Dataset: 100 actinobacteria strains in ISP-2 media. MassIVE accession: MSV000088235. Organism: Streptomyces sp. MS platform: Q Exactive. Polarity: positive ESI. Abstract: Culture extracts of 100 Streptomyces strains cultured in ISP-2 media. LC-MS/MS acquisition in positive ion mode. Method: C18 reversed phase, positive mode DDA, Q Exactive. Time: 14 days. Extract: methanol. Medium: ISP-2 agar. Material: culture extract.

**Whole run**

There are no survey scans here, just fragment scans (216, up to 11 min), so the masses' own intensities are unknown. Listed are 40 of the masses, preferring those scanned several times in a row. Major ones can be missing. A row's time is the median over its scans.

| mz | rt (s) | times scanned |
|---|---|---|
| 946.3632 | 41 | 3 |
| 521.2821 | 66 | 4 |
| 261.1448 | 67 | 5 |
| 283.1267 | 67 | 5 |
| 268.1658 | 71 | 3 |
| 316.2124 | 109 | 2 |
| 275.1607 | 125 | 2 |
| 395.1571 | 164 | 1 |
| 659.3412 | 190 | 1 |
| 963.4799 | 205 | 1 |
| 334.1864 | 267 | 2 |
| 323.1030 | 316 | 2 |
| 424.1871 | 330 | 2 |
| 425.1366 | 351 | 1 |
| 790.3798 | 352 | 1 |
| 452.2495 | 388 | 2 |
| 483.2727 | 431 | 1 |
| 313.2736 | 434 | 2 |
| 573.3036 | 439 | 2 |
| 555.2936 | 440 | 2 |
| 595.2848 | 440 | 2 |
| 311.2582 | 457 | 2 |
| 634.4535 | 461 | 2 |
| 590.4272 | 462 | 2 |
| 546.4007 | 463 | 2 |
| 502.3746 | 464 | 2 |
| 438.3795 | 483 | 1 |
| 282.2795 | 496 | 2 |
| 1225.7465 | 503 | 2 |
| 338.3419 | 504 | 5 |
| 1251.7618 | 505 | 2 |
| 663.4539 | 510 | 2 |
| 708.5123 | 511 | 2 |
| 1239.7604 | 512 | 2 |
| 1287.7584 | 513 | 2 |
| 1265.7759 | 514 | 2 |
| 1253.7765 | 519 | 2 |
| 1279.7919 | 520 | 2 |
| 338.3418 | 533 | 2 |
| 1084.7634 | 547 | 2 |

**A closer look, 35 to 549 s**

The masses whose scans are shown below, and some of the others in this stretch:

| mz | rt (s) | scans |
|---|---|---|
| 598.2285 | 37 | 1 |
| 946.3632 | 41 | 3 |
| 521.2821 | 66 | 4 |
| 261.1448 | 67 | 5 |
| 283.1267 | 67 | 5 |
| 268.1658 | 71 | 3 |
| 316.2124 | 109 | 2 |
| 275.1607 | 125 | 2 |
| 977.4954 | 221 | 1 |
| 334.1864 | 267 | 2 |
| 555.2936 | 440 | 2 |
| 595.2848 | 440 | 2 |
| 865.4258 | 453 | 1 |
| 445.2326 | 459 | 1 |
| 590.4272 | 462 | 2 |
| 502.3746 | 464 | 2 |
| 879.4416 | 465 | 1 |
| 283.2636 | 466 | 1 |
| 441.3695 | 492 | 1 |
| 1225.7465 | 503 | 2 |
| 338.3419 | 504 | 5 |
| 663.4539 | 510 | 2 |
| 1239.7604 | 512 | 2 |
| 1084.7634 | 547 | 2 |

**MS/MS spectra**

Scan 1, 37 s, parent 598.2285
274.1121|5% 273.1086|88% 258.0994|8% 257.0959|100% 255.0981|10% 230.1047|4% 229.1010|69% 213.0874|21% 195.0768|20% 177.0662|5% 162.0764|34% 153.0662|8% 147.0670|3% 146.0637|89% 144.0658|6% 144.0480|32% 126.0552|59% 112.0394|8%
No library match. No confident formula. Low-mass fragments fit 144.0658 C6H10NO3+, 126.0552 C6H8NO2+, 112.0394 C5H6NO2+.

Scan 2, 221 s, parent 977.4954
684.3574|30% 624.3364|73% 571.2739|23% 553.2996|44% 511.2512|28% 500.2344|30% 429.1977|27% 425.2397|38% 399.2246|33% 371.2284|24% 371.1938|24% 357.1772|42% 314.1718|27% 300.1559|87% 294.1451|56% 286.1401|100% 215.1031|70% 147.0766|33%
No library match. No confident formula. Low-mass fragments fit 147.0766 C5H11N2O3+.

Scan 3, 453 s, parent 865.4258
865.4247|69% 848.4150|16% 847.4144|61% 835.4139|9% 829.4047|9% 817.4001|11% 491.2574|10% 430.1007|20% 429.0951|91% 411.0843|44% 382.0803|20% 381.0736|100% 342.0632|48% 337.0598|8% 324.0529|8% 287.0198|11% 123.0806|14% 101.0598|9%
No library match. No confident formula. Neutral losses: H2O to 847.4144. Low-mass fragments fit 123.0806 C8H11O+, 101.0598 C5H9O2+.

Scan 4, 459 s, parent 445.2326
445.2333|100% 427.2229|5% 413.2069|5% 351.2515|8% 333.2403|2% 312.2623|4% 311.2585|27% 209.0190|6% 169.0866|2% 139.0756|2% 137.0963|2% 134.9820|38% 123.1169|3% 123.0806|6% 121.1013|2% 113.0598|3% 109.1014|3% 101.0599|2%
C20H39NaO7P+; most likely C20H39O7P as [M+Na]+. No structure assigned. (p = 0.89). Class: Glycerophospholipids.
Peaks:
  101.0599 C5H9O2+
  109.1014 C8H13+
  113.0598 C6H9O2+
  121.1013 C9H13+
  123.0806 C8H11O+
  123.1169 C9H15+
  134.9820 CH5NaO4P+
  137.0963 C9H13O+
  139.0756 C8H11O2+
  169.0866 C9H13O3+
  209.0190 C4H11NaO6P+
  311.2585 C19H35O3+ loss of CH4NaO4P
  333.2403 C19H34NaO3+ loss of CH5O4P
  351.2515 C19H36NaO4+ loss of CH3O3P
  413.2069 C19H35NaO6P+ loss of CH4O
  427.2229 C20H37NaO6P+ loss of H2O
  445.2333 precursor
Chance of each structure for C20H39O7P [M+Na]+:
  CCCCCCC=CCCCCCCCC(=O)OCC(O)COP(=O)(O)OC (in silico), p=21%
  none of these, p=79%

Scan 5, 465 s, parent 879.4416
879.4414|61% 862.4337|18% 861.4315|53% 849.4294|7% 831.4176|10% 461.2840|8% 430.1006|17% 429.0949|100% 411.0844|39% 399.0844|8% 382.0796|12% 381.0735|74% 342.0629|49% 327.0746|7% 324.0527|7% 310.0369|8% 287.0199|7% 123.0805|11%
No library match. No confident formula. Neutral losses: H2O to 861.4315. Low-mass fragments fit 123.0805 C8H11O+.

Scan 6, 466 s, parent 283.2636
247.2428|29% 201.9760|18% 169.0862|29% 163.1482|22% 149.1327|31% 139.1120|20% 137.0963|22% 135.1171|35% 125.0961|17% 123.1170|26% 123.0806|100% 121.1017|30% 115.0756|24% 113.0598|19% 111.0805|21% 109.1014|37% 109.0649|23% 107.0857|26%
C18H35O2+; most likely C18H34O2 as [M+H]+. No structure assigned. (p = 0.96).
Peaks:
  107.0857 C8H11+
  109.0649 C7H9O+
  109.1014 C8H13+ loss of C10H22O2
  111.0805 C7H11O+ loss of C11H24O
  113.0598 C6H9O2+ loss of C12H26
  115.0756 C6H11O2+ loss of C12H24
  121.1017 C9H13+
  123.0806 C8H11O+
  123.1170 C9H15+ loss of C9H20O2
  125.0961 C8H13O+ loss of C10H22O
  135.1171 C10H15+
  137.0963 C9H13O+
  139.1120 C9H15O+ loss of C9H20O
  149.1327 C11H17+
  247.2428 C18H31+ loss of 2 H2O

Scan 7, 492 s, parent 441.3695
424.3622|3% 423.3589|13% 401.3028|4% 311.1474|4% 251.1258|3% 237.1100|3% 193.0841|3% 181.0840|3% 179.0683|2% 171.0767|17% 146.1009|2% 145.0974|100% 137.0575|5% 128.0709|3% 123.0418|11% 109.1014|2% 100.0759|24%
C25H49N2O4+; most likely C25H48N2O4 as [M+H]+. No structure assigned. (p = 0.89). Class: Carboxylic acids and derivatives.
Peaks:
  100.0759 C5H10NO+
  145.0974 C6H13N2O2+
  171.0767 C7H11N2O3+
  423.3589 C25H47N2O3+ loss of H2O
Chance of each structure for C25H48N2O4 [M+H]+:
  CCCCCCCCCCCCCCCC(O)C(C)C(=O)NC1CCCCN(O)C1=O (in silico), p=15%
  none of these, p=85%

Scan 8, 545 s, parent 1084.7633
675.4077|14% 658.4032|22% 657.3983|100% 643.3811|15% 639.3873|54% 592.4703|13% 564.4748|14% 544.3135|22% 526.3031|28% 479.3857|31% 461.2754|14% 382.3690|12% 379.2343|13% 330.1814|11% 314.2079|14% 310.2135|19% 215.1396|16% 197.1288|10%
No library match. No confident formula.

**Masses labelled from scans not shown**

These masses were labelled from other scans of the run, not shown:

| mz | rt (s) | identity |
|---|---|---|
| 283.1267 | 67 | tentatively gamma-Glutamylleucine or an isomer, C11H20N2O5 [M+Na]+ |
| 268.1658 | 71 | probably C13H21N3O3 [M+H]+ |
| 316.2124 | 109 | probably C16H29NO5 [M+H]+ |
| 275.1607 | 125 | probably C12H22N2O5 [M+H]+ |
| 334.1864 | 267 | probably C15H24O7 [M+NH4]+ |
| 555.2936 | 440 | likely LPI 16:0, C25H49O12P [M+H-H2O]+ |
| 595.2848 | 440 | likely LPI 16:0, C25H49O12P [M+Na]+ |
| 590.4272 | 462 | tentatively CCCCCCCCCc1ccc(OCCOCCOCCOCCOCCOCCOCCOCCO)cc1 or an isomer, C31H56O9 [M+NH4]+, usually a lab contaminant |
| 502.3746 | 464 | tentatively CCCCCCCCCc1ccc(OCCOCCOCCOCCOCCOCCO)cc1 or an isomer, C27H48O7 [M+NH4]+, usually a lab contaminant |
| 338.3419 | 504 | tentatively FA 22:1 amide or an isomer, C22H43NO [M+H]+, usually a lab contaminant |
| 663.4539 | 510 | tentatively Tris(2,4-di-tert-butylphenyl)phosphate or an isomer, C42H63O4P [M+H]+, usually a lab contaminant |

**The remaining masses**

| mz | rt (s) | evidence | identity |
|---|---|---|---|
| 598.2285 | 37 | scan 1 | unlabelled |
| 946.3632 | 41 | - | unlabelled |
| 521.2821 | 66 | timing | probably [2M+H]+ of the molecule that gives 283.1267 (tentatively gamma-Glutamylleucine or an isomer) |
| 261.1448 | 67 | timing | probably [M+H]+ of the molecule that gives 283.1267 (tentatively gamma-Glutamylleucine or an isomer) |
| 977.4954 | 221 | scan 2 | unlabelled |
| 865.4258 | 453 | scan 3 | unlabelled |
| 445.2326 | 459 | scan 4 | probably C20H39O7P [M+Na]+ |
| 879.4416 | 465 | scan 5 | unlabelled |
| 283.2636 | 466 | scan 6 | probably C18H34O2 [M+H]+ |
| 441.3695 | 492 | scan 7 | probably C25H48N2O4 [M+H]+ |
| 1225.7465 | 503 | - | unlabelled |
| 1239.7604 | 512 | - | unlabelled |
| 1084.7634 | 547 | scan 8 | unlabelled |

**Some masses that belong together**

- At 67 s, 3 masses probably come from one molecule, tentatively gamma-Glutamylleucine or an isomer (C11H20N2O5): 283.1267 [M+Na]+, 261.1448 [M+H]+ and 521.2821 [2M+H]+.